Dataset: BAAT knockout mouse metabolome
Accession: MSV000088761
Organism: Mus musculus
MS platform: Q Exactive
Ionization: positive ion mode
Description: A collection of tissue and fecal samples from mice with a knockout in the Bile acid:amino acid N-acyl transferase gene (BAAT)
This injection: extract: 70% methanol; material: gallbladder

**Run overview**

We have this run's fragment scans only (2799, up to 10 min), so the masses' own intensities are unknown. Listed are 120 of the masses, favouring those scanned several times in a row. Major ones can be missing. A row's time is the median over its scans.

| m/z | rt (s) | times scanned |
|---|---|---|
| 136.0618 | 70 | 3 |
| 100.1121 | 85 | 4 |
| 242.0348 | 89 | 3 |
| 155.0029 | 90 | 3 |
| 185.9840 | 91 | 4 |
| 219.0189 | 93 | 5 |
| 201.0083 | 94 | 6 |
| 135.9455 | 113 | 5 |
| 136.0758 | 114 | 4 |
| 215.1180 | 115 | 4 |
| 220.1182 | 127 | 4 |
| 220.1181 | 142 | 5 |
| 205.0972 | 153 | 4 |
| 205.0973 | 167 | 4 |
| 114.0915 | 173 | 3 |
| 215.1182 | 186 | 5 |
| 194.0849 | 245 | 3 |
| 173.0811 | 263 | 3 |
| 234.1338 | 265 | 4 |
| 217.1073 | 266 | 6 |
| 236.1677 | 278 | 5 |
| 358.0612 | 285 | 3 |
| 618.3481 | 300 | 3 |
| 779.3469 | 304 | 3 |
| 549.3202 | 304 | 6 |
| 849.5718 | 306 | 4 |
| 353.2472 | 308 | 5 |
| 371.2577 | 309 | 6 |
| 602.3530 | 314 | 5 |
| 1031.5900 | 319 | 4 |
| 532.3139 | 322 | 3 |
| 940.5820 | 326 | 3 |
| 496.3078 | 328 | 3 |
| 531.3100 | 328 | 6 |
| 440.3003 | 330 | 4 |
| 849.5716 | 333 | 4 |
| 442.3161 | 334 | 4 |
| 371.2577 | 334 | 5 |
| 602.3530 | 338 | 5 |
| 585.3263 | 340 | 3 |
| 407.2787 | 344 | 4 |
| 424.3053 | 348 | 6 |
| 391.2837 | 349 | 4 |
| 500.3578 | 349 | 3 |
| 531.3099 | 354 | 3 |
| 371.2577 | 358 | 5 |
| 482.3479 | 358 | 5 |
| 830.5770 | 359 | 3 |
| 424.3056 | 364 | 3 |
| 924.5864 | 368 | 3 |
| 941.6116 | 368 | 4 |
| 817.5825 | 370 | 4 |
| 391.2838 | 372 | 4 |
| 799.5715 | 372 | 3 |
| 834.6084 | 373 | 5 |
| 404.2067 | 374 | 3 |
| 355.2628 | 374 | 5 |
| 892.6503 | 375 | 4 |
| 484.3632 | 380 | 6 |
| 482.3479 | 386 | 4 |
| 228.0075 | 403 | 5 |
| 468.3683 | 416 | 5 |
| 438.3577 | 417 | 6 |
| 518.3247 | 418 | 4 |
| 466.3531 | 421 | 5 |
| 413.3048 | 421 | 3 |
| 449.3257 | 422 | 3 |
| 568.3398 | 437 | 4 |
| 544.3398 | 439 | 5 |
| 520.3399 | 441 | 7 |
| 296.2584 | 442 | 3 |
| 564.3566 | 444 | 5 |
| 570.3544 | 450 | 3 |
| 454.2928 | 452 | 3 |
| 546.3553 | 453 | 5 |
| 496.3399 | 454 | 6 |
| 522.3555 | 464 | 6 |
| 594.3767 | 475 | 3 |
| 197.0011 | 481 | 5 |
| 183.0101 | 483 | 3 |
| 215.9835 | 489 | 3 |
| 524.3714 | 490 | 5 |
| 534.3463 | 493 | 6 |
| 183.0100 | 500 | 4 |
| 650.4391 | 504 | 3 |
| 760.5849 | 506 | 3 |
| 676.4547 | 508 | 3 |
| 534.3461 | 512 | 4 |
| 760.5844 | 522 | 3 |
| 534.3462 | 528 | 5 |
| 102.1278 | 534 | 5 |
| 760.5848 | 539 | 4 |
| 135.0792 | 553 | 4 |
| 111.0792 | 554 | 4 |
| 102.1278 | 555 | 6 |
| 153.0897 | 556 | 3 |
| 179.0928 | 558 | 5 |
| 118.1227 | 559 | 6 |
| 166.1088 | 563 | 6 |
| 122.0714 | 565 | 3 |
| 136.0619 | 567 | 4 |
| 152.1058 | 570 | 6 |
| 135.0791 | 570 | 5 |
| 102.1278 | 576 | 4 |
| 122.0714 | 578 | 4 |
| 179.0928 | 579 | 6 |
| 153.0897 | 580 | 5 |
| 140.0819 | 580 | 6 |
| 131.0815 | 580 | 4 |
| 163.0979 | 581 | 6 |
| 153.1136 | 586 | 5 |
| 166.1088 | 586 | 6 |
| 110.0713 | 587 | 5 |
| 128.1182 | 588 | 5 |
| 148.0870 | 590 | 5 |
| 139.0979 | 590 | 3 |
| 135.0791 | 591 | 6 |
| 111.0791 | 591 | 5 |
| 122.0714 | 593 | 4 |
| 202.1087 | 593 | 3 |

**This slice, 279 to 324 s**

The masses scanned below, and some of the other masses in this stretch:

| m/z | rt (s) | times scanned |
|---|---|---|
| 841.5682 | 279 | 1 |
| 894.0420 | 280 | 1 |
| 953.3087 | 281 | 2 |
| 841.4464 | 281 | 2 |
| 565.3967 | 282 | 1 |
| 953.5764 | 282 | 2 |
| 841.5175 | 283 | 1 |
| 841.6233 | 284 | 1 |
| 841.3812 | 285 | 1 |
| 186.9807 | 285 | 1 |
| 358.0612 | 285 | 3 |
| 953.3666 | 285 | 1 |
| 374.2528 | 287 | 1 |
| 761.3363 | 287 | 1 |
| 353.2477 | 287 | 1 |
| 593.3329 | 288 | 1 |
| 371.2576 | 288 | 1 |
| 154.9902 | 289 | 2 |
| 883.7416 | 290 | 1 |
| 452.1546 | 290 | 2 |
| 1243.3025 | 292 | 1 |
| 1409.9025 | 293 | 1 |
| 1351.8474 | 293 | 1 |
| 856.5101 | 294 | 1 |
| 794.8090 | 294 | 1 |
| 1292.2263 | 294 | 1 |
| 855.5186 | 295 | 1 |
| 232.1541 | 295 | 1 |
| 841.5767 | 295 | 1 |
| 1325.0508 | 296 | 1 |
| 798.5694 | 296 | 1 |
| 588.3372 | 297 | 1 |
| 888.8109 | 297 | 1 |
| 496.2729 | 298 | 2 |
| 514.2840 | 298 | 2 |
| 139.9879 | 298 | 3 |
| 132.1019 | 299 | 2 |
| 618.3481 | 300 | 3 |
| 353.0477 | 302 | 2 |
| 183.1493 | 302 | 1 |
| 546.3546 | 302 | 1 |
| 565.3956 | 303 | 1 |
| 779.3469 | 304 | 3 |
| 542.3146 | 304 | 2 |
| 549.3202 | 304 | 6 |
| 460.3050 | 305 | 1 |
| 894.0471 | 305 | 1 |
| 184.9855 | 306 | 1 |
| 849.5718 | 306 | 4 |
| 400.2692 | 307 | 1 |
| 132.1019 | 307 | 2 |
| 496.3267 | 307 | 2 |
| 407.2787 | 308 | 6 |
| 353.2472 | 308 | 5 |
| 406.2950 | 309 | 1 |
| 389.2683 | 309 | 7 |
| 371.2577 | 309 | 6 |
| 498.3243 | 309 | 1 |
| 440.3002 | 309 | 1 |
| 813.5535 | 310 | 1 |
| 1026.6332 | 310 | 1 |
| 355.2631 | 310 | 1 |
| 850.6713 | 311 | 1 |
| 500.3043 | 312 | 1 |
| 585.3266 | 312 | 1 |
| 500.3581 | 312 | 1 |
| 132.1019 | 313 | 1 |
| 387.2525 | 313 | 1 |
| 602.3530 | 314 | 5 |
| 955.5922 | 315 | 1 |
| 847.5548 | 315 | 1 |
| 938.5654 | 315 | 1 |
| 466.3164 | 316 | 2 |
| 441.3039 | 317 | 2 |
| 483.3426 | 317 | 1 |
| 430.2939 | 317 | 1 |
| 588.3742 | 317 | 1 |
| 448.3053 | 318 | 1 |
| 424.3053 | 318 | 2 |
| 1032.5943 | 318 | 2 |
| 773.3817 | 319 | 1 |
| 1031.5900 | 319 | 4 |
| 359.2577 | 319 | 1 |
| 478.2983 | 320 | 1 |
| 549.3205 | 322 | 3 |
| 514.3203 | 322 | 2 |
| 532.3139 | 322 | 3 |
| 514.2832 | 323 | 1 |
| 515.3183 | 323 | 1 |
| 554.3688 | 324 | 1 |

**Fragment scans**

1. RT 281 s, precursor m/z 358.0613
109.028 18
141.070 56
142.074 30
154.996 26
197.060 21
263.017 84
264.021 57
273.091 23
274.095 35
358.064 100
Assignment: Reads as metal adduct ion.

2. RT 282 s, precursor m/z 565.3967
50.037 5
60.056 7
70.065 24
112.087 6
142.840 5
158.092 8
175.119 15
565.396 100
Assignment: [M+H]+ of C30H52N4O6; probably Arg-CA, CC(CCC(=O)NC(CCCNC(=N)N)C(=O)O)C1CCC2C3C(O)CC4CC(O)CCC4(C)C3CC(O)C12C or a near isomer.
Fragment ions: 70.065 C4H8N+; 112.087 C5H10N3+; 158.092 C6H12N3O2+; 175.119 C6H15N4O2+; 565.396 precursor

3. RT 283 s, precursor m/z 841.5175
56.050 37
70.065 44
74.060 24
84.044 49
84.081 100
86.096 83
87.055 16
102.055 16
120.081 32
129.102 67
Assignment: Fragments with one fitting formula: 129.102 C6H13N2O+, 120.081 C8H10N+, 102.055 C4H8NO2+, 87.055 C3H7N2O+, 86.096 C5H12N+, 84.081 C5H10N+, 84.044 C4H6NO+, 74.060 C3H8NO+, 70.065 C4H8N+, 56.050 C3H6N+. Commonly read as 120.081 (phenylalanine immonium), 86.096 (leucine or isoleucine immonium), 84.081 (lysine or pipecolate immonium), though other structures fit.

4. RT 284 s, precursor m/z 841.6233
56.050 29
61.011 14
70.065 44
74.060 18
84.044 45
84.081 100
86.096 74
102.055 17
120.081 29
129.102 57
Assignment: Fragments with one fitting formula: 129.102 C6H13N2O+, 120.081 C8H10N+, 102.055 C4H8NO2+, 86.096 C5H12N+, 84.081 C5H10N+, 84.044 C4H6NO+, 74.060 C3H8NO+, 70.065 C4H8N+, 56.050 C3H6N+. Commonly read as 120.081 (phenylalanine immonium), 86.096 (leucine or isoleucine immonium), 84.081 (lysine or pipecolate immonium), though other structures fit.

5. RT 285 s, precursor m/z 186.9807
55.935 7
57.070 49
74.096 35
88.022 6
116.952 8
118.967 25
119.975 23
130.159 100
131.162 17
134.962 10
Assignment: Reads as inorganic or metal-containing ion. A better scan would help confirm this.

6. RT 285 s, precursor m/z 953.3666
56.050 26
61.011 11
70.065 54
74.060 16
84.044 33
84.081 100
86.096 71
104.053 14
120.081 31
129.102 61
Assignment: Fragments with one fitting formula: 129.102 C6H13N2O+, 120.081 C8H10N+, 86.096 C5H12N+, 84.081 C5H10N+, 84.044 C4H6NO+, 74.060 C3H8NO+, 70.065 C4H8N+, 56.050 C3H6N+. Commonly read as 120.081 (phenylalanine immonium), 86.096 (leucine or isoleucine immonium), 84.081 (lysine or pipecolate immonium), though other structures fit.

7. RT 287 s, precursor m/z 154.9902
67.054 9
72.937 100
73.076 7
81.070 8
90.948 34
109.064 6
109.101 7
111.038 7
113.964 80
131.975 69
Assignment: Reads as inorganic or metal-containing ion.

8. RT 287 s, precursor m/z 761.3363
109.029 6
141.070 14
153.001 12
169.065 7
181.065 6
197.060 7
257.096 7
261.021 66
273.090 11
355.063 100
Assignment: Fragments with one fitting formula: 141.070 C11H9+, 109.029 C6H5O2+.

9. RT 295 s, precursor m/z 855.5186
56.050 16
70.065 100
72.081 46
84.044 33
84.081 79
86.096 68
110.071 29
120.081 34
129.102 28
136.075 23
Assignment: Fragments with one fitting formula: 136.075 C8H10NO+, 129.102 C6H13N2O+, 120.081 C8H10N+, 110.071 C5H8N3+, 86.096 C5H12N+, 84.081 C5H10N+, 84.044 C4H6NO+, 72.081 C4H10N+, 70.065 C4H8N+, 56.050 C3H6N+. Commonly read as 136.075 (tyrosine immonium), 120.081 (phenylalanine immonium), 110.071 (histidine immonium), though other structures fit.

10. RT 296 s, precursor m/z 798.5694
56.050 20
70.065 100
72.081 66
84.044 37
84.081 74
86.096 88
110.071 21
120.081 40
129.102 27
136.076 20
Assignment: Fragments with one fitting formula: 136.076 C8H10NO+, 129.102 C6H13N2O+, 120.081 C8H10N+, 110.071 C5H8N3+, 86.096 C5H12N+, 84.081 C5H10N+, 84.044 C4H6NO+, 72.081 C4H10N+, 70.065 C4H8N+, 56.050 C3H6N+. Commonly read as 136.076 (tyrosine immonium), 120.081 (phenylalanine immonium), 110.071 (histidine immonium), though other structures fit.

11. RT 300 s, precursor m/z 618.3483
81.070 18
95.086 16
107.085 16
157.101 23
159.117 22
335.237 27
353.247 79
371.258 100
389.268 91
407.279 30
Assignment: Likely formula C30H48O12 ([M+NH4]+, ion C30H52NO12+).
Fragment ions: 81.070 C6H9+; 95.086 C7H11+; 107.085 C8H11+; 157.101 C12H13+; 159.117 C12H15+; 335.237 C24H31O+; 389.268 C24H37O4+; 407.279 C24H39O5+

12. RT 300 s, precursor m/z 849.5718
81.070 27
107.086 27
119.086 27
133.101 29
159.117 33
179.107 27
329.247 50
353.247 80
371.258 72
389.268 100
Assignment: Ion formula C48H81O12+; adduct and structure open. Likely class: Steroids and steroid derivatives.
Fragment ions: 81.070 C6H9+; 107.086 C8H11+; 119.086 C9H11+; 133.101 C10H13+; 159.117 C12H15+; 179.107 C11H15O2+; 329.247 C22H33O2+; 353.247 C24H33O2+; 371.258 C24H35O3+; 389.268 C24H37O4+

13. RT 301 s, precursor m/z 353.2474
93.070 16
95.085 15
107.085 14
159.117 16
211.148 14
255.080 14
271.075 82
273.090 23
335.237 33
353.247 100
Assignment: Ion formula C24H33O2+; adduct and structure open.
Fragment ions: 93.070 C7H9+; 95.085 C7H11+; 107.085 C8H11+; 159.117 C12H15+ (C12H18O2 lost); 211.148 C16H19+ (C8H14O2 lost); 335.237 C24H31O+ (H2O lost); 353.247 precursor

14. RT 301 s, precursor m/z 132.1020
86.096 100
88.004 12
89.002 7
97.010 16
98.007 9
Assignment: Likely formula C6H13NO2 ([M+H]+, ion C6H14NO2+).
Fragment ions: 86.096 C5H12N+ (CH2O2 lost)
Structure candidates for C6H13NO2 [M+H]+, most likely first: Leucine, CC(C)CC(N)C(=O)O: 0.13; Isoleucine, CCC(C)C(N)C(=O)O: 0.06; Norleucine, CCCCC(N)C(=O)O: 0.04; something else: 0.77

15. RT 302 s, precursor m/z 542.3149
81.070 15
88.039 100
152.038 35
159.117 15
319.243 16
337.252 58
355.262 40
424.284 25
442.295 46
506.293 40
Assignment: Likely formula C28H47NO7S ([M+H]+, ion C28H48NO7S+).
Fragment ions: 81.070 C6H9+; 88.039 C3H6NO2+; 152.038 C4H10NO3S+; 159.117 C12H15+; 355.262 C24H35O2+; 424.284 C27H38NO3+; 442.295 C27H40NO4+; 506.293 C28H44NO5S+ (2 H2O lost)

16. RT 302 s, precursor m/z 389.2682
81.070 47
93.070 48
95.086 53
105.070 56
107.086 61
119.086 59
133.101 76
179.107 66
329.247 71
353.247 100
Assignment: Level 3: related to the [M+H]+ ion of 9-acetyl-17-hydroxy-10,14-dimethyl-20-oxahexacyclo[11.9.0.0<2,10>.0<4,9>.0<14, 19>.0<19,21>]docosane, CC(=O)C12CCCCC1CC1C3CC4OC45CC(O)CCC5(C)C3CCC12C, with +O -CH2 (+1.9793 Da). That gives C24H36O4 ([M+H]+). The formula is firmer than the structure.
Fragment ions: 81.070 C6H9+; 93.070 C7H9+; 95.086 C7H11+; 105.070 C8H9+; 107.086 C8H11+; 119.086 C9H11+; 133.101 C10H13+; 179.107 C11H15O2+; 353.247 C24H33O2+ (2 H2O lost)

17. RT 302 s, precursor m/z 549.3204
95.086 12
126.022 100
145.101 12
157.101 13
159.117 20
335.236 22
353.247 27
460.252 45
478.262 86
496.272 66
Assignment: Likely formula C26H45NO8S ([M+NH4]+, ion C26H49N2O8S+).
Fragment ions: 95.086 C7H11+; 126.022 C2H8NO3S+; 145.101 C11H13+; 157.101 C12H13+; 159.117 C12H15+; 460.252 C26H38NO4S+; 478.262 C26H40NO5S+; 496.272 C26H42NO6S+ (2 H2O + NH3 lost)
Structure candidates for C26H45NO8S [M+NH4]+, most likely first: CC(CCC(=O)NCCS(=O)(=O)O)C1CCC2(O)C3C(O)CC4CC(O)CC(O)C4(C)C3CCC12C: 0.07; CC(CCC(=O)NCCS(=O)(=O)O)C1CCC2C3C(O)CC4C(O)C(O)CCC4(C)C3CC(O)C12C: 0.04; something else: 0.89

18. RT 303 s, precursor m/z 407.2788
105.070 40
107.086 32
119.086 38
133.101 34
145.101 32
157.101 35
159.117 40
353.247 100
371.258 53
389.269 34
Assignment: Tentative: 3-alpha-7-beta-12-keto (C24H38O5, [M+H]+), CC(CCC(=O)O)C1CCC2C3C(O)CC4CC(O)CCC4(C)C3CC(=O)C12C, or a close isomer. Alternative with the same formula: CC(CCC(=O)O)C1CCC2C3C(=O)C(O)C4CC(O)CCC4(C)C3CCC12C.
Fragment ions: 105.070 C8H9+; 107.086 C8H11+; 119.086 C9H11+; 133.101 C10H13+; 145.101 C11H13+; 157.101 C12H13+; 159.117 C12H15+; 353.247 C24H33O2+ (3 H2O lost); 371.258 C24H35O3+ (2 H2O lost); 389.269 C24H37O4+ (H2O lost)

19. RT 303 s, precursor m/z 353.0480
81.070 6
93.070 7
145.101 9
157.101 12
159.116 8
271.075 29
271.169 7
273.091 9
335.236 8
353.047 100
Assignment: Best ion formula, uncertain: C19H13O5S+.

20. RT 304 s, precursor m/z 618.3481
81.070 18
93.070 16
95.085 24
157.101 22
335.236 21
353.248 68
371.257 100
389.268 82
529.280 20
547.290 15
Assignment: Likely formula C30H48O12 ([M+NH4]+, ion C30H52NO12+).
Fragment ions: 81.070 C6H9+; 93.070 C7H9+; 95.085 C7H11+; 157.101 C12H13+; 335.236 C24H31O+; 389.268 C24H37O4+; 529.280 C30H41O8+; 547.290 C30H43O9+

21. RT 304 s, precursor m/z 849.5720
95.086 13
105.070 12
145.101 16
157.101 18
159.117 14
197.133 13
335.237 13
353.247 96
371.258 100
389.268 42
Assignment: Ion formula C48H81O12+; adduct and structure open. Likely class: Steroids and steroid derivatives.
Fragment ions: 95.086 C7H11+; 105.070 C8H9+; 145.101 C11H13+; 157.101 C12H13+; 159.117 C12H15+; 197.133 C15H17+; 335.237 C24H31O+; 353.247 C24H33O2+; 371.258 C24H35O3+; 389.268 C24H37O4+

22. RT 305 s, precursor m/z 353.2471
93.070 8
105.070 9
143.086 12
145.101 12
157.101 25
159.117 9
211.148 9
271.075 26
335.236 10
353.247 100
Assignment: Ion formula C24H33O2+; adduct and structure open. Possibly formed in the source.
Fragment ions: 93.070 C7H9+; 105.070 C8H9+; 143.086 C11H11+; 145.101 C11H13+; 157.101 C12H13+ (C12H20O2 lost); 159.117 C12H15+ (C12H18O2 lost); 211.148 C16H19+ (C8H14O2 lost); 335.236 C24H31O+ (H2O lost); 353.247 precursor

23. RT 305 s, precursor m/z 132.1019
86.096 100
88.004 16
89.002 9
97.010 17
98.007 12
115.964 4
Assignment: Likely formula C6H13NO2 ([M+H]+, ion C6H14NO2+). Likely class: Carboxylic acids and derivatives.
Fragment ions: 86.096 C5H12N+ (CH2O2 lost)
Structure candidates for C6H13NO2 [M+H]+, most likely first: Leucine, CC(C)CC(N)C(=O)O: 0.13; Isoleucine, CCC(C)C(N)C(=O)O: 0.06; Norleucine, CCCCC(N)C(=O)O: 0.04; something else: 0.77

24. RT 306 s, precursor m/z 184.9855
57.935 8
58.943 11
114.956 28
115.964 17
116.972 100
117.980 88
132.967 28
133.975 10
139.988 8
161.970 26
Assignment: Reads as inorganic or metal-containing ion.

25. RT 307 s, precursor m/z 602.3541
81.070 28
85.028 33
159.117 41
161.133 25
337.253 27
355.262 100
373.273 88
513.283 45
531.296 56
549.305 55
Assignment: Ion formula C30H52NO11+; adduct and structure open.
Fragment ions: 81.070 C6H9+; 85.028 C4H5O2+; 159.117 C12H15+; 161.133 C12H17+; 373.273 C24H37O3+; 513.283 C30H41O7+; 531.296 C30H43O8+; 549.305 C30H45O9+ (2 H2O + NH3 lost)

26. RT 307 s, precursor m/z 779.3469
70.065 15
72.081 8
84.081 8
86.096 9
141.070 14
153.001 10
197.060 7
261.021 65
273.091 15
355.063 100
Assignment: Fragments with one fitting formula: 141.070 C11H9+, 86.096 C5H12N+, 84.081 C5H10N+, 72.081 C4H10N+, 70.065 C4H8N+. Commonly read as 70.065 (proline immonium), though other structures fit.

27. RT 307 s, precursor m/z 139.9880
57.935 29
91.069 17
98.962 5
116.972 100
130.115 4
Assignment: Reads as inorganic or metal-containing ion.

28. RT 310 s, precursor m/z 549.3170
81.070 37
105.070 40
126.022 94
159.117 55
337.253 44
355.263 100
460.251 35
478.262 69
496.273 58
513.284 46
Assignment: Fragments with one fitting formula: 159.117 C12H15+, 105.070 C8H9+, 81.070 C6H9+.

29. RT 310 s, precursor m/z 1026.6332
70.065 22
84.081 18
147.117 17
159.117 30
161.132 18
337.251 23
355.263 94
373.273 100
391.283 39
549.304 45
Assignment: Fragments with one fitting formula: 161.132 C12H17+, 159.117 C12H15+, 147.117 C11H15+, 84.081 C5H10N+, 70.065 C4H8N+. Commonly read as 84.081 (lysine or pipecolate immonium), 70.065 (proline immonium), though other structures fit.

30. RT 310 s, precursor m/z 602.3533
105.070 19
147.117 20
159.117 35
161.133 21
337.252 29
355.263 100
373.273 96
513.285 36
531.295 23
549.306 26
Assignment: Ion formula C30H52NO11+; adduct and structure open. A better scan would help confirm this.
Fragment ions: 105.070 C8H9+; 147.117 C11H15+; 159.117 C12H15+; 161.133 C12H17+; 373.273 C24H37O3+; 513.285 C30H41O7+; 531.295 C30H43O8+; 549.306 C30H45O9+ (2 H2O + NH3 lost)

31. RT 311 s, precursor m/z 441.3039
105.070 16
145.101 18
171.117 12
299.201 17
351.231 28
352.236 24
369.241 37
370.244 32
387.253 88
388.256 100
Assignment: Likely formula C24H38O6 ([M+NH4]+, ion C24H42NO6+). What was isolated is the M+1 isotope of that ion.

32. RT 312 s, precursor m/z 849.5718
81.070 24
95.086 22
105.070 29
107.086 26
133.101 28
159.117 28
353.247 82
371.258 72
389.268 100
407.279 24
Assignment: Fragments with one fitting formula: 159.117 C12H15+, 133.101 C10H13+, 107.086 C8H11+, 105.070 C8H9+, 95.086 C7H11+, 81.070 C6H9+.

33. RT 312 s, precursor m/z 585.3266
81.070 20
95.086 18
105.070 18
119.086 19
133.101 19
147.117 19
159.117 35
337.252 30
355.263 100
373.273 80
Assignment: Tentatively hyocholoyl-24-O-(beta-glucuronate), CC(CCC(=O)OC1OC(C(=O)O)C(O)C(O)C1O)C1CCC2C3C(O)C(O)C4CC(O)CCC4(C)C3CCC12C or a related isomer (C30H48O11, [M+H]+). Likely class: Steroids and steroid derivatives.
Fragment ions: 81.070 C6H9+; 95.086 C7H11+; 105.070 C8H9+; 119.086 C9H11+; 133.101 C10H13+; 147.117 C11H15+; 159.117 C12H15+; 355.263 C24H35O2+; 373.273 C24H37O3+
Structure candidates for C30H48O11 [M+H]+, most likely first: hyocholoyl-24-O-(beta-glucuronate), CC(CCC(=O)OC1OC(C(=O)O)C(O)C(O)C1O)C1CCC2C3C(O)C(O)C4CC(O)CCC4(C)C3CCC12C: 0.39; something else: 0.61

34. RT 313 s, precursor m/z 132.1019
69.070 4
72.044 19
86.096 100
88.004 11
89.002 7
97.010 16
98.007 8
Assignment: Tentatively Leucine, CC(C)CC(N)C(=O)O or a related isomer (C6H13NO2, [M+H]+).
Fragment ions: 69.070 C5H9+ (CH5NO2 lost); 72.044 C3H6NO+ (C3H8O lost); 86.096 C5H12N+ (CH2O2 lost)

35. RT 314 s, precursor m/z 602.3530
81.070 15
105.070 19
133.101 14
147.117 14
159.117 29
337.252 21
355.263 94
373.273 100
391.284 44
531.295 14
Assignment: Comes out with scan 33, and together they fit one molecule, C30H48O11, as [M+H]+ there and [M+NH4]+ here. Tentatively hyocholoyl-24-O-(beta-glucuronate), CC(CCC(=O)OC1OC(C(=O)O)C(O)C(O)C1O)C1CCC2C3C(O)C(O)C4CC(O)CCC4(C)C3CCC12C or a related isomer (C30H48O11, [M+NH4]+). Likely class: Steroids and steroid derivatives.
Fragment ions: 81.070 C6H9+; 105.070 C8H9+; 133.101 C10H13+; 147.117 C11H15+; 159.117 C12H15+; 373.273 C24H37O3+; 391.284 C24H39O4+; 531.295 C30H43O8+
Structure candidates for C30H48O11 [M+NH4]+, most likely first: hyocholoyl-24-O-(beta-glucuronate), CC(CCC(=O)OC1OC(C(=O)O)C(O)C(O)C1O)C1CCC2C3C(O)C(O)C4CC(O)CCC4(C)C3CCC12C: 0.09; CC(CCC(=O)O)C1CCC2C3C(OC4OC(C(=O)O)C(O)C(O)C4O)C(O)C4CC(O)CCC4(C)C3CCC12C: 0.04; something else: 0.87

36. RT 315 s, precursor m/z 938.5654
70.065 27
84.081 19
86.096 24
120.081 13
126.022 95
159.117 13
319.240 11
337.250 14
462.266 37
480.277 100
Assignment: Fragments with one fitting formula: 159.117 C12H15+, 120.081 C8H10N+, 86.096 C5H12N+, 84.081 C5H10N+, 70.065 C4H8N+. Commonly read as 86.096 (leucine or isoleucine immonium), 84.081 (lysine or pipecolate immonium), 70.065 (proline immonium), though other structures fit.

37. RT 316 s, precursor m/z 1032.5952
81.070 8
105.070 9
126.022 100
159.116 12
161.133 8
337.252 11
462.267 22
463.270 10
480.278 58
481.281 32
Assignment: Ion formula C52H91N2O14S2+; adduct and structure open. What was isolated is the M+1 isotope of that ion.

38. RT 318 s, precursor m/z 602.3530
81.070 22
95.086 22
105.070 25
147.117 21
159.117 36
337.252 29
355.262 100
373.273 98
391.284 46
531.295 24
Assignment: Elutes with scan 33, and together they fit one molecule, C30H48O11, as [M+H]+ there and [M+NH4]+ here. So this ion is probably C30H52NO11+.
Fragment ions: 81.070 C6H9+; 95.086 C7H11+; 105.070 C8H9+; 147.117 C11H15+; 159.117 C12H15+; 373.273 C24H37O3+; 391.284 C24H39O4+; 531.295 C30H43O8+

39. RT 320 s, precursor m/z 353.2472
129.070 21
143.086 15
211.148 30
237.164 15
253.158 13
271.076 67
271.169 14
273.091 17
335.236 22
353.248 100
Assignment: Ion formula C24H33O2+; adduct and structure open. Possibly formed in the source.
Fragment ions: 129.070 C10H9+; 143.086 C11H11+; 211.148 C16H19+ (C8H14O2 lost); 237.164 C18H21+ (C6H12O2 lost); 253.158 C18H21O+ (C6H12O lost); 271.169 C18H23O2+ (C6H10 lost); 335.236 C24H31O+ (H2O lost); 353.248 precursor

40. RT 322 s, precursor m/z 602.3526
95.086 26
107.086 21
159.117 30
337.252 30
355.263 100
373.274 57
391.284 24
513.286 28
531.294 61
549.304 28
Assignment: Elutes with scan 33, and the two masses fit one molecule, C30H48O11, as [M+H]+ there and [M+NH4]+ here. The ion is then C30H52NO11+.
Fragment ions: 95.086 C7H11+; 107.086 C8H11+; 159.117 C12H15+; 373.274 C24H37O3+; 391.284 C24H39O4+; 513.286 C30H41O7+; 531.294 C30H43O8+; 549.304 C30H45O9+ (2 H2O + NH3 lost)

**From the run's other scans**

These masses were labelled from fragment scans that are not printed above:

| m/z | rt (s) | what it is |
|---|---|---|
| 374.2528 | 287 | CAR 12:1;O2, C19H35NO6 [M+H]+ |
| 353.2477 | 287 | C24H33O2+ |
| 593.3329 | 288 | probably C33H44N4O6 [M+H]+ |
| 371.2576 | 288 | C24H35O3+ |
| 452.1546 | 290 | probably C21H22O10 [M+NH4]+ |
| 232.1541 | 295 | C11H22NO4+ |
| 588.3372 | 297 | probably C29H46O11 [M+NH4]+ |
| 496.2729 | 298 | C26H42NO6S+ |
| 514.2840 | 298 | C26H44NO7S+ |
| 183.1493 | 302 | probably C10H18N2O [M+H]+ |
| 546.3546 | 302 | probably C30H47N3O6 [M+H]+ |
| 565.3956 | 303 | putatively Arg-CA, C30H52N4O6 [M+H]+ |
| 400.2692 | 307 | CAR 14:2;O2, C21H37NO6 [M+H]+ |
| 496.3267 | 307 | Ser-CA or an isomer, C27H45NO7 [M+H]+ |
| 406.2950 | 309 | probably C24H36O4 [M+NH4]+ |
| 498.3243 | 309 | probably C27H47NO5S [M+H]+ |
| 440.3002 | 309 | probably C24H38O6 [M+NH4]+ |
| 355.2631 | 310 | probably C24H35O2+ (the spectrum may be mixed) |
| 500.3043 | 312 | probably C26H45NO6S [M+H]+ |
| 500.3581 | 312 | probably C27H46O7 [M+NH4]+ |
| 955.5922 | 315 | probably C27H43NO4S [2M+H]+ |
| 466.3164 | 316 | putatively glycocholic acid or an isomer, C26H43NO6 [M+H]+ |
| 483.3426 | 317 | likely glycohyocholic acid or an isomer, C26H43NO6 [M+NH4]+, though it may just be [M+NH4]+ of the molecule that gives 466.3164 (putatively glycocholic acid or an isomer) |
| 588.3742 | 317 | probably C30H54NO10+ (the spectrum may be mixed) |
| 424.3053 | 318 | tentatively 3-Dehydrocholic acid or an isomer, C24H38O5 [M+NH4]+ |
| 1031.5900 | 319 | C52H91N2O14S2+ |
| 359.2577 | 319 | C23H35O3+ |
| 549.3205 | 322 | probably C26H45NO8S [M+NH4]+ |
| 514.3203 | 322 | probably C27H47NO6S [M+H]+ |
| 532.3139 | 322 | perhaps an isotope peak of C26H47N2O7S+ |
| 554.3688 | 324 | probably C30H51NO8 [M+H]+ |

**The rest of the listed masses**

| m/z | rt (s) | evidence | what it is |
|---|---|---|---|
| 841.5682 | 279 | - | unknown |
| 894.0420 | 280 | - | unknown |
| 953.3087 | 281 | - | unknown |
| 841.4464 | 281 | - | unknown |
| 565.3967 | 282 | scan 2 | likely Arg-CA or an isomer, C30H52N4O6 [M+H]+ |
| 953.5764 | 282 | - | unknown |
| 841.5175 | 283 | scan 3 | unknown |
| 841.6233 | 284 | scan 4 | unknown |
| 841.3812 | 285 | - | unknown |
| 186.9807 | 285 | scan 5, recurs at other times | probably an inorganic or metal-containing ion (perhaps background, or a peak's tail) |
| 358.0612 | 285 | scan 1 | probably a metal adduct ion |
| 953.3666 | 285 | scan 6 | unknown |
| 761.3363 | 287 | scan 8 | unknown |
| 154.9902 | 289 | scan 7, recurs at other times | probably an inorganic or metal-containing ion (perhaps background, or a peak's tail) |
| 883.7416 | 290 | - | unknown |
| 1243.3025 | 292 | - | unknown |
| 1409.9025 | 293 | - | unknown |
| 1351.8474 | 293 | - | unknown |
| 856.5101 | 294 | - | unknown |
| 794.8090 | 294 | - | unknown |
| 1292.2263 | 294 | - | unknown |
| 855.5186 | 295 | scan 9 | unknown |
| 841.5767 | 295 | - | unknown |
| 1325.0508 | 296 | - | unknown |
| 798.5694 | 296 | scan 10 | unknown |
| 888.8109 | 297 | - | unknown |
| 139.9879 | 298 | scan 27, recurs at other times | probably an inorganic or metal-containing ion (perhaps background, or a peak's tail) |
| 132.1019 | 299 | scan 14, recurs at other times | probably C6H13NO2 [M+H]+ (perhaps background, or a peak's tail) |
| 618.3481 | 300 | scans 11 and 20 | probably C30H48O12 [M+NH4]+ |
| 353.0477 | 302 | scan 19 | tentatively C19H13O5S+ |
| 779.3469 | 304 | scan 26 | unknown |
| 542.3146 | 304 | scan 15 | probably C28H47NO7S [M+H]+ |
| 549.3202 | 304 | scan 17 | probably C26H45NO8S [M+NH4]+ |
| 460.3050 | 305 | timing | probably [M+H-2H2O]+ of the molecule that gives 496.3267 (Ser-CA or an isomer) |
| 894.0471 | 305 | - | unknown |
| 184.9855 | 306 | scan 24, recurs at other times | probably an inorganic or metal-containing ion (perhaps background, or a peak's tail) |
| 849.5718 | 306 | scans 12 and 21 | C48H81O12+ |
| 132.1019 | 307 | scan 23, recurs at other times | probably C6H13NO2 [M+H]+ (perhaps background, or a peak's tail) |
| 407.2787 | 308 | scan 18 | tentatively 3-alpha-7-beta-12-keto or an isomer, C24H38O5 [M+H]+ |
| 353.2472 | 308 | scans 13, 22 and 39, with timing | probably [M+H-2H2O]+ of the molecule that gives 406.2950 (C24H36O4) |
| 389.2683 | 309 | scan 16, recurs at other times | probably C24H36O4 [M+H]+ (perhaps background, or a peak's tail) |
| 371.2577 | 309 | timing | probably [M+H-2H2O]+ of the molecule that gives 407.2787 (tentatively 3-alpha-7-beta-12-keto or an isomer) |
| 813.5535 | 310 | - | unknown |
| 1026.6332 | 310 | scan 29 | unknown |
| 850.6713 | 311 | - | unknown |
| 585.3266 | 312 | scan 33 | tentatively hyocholoyl-24-O-(beta-glucuronate) or an isomer, C30H48O11 [M+H]+ |
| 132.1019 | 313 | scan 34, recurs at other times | tentatively Leucine or an isomer, C6H13NO2 [M+H]+ (perhaps background, or a peak's tail) |
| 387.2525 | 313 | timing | probably [M+H-2H2O]+ of the molecule that gives 440.3002 (C24H38O6) |
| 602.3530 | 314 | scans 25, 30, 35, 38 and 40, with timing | probably [M+NH4]+ of the molecule that gives 585.3266 (tentatively hyocholoyl-24-O-(beta-glucuronate) or an isomer) |
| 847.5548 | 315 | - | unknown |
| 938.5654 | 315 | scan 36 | unknown |
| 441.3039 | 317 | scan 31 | perhaps an isotope peak of C24H42NO6+ |
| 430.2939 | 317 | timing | probably [M+H-2H2O]+ of the molecule that gives 466.3164 (putatively glycocholic acid or an isomer) |
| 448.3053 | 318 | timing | probably [M+H-H2O]+ of the molecule that gives 466.3164 (putatively glycocholic acid or an isomer) |
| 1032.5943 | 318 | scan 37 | perhaps an isotope peak of C52H91N2O14S2+ |
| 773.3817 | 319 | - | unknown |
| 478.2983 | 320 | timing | probably [M+H-2H2O]+ of the molecule that gives 514.3203 (C27H47NO6S) |
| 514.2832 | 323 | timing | probably [M+H-H2O]+ of the molecule that gives 549.3205 (C26H45NO8S) |
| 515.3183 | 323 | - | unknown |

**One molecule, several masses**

- At 307 s, 2 masses probably come from one molecule, Ser-CA or an isomer (C27H45NO7): 496.3267 [M+H]+ and 460.3050 [M+H-2H2O]+.
- At 308 s, 2 masses probably come from one molecule, tentatively 3-alpha-7-beta-12-keto or an isomer (C24H38O5): 407.2787 [M+H]+ and 371.2577 [M+H-2H2O]+.
- At 309 s, 2 masses probably come from one molecule, C24H36O4: 406.2950 [M+NH4]+ and 353.2472 [M+H-2H2O]+.
- At 309 s, 2 masses probably come from one molecule, C24H38O6: 440.3002 [M+NH4]+ and 387.2525 [M+H-2H2O]+.
- At 312 s, 2 masses probably come from one molecule, tentatively hyocholoyl-24-O-(beta-glucuronate) or an isomer (C30H48O11): 585.3266 [M+H]+ and 602.3530 [M+NH4]+.
- At 316 s, 3 masses probably come from one molecule, putatively glycocholic acid or an isomer (C26H43NO6): 466.3164 [M+H]+, 448.3053 [M+H-H2O]+ and 430.2939 [M+H-2H2O]+.
- At 322 s, 2 masses probably come from one molecule, C26H45NO8S: 549.3205 [M+NH4]+ and 514.2832 [M+H-H2O]+.
- At 322 s, 2 masses probably come from one molecule, C27H47NO6S: 514.3203 [M+H]+ and 478.2983 [M+H-2H2O]+.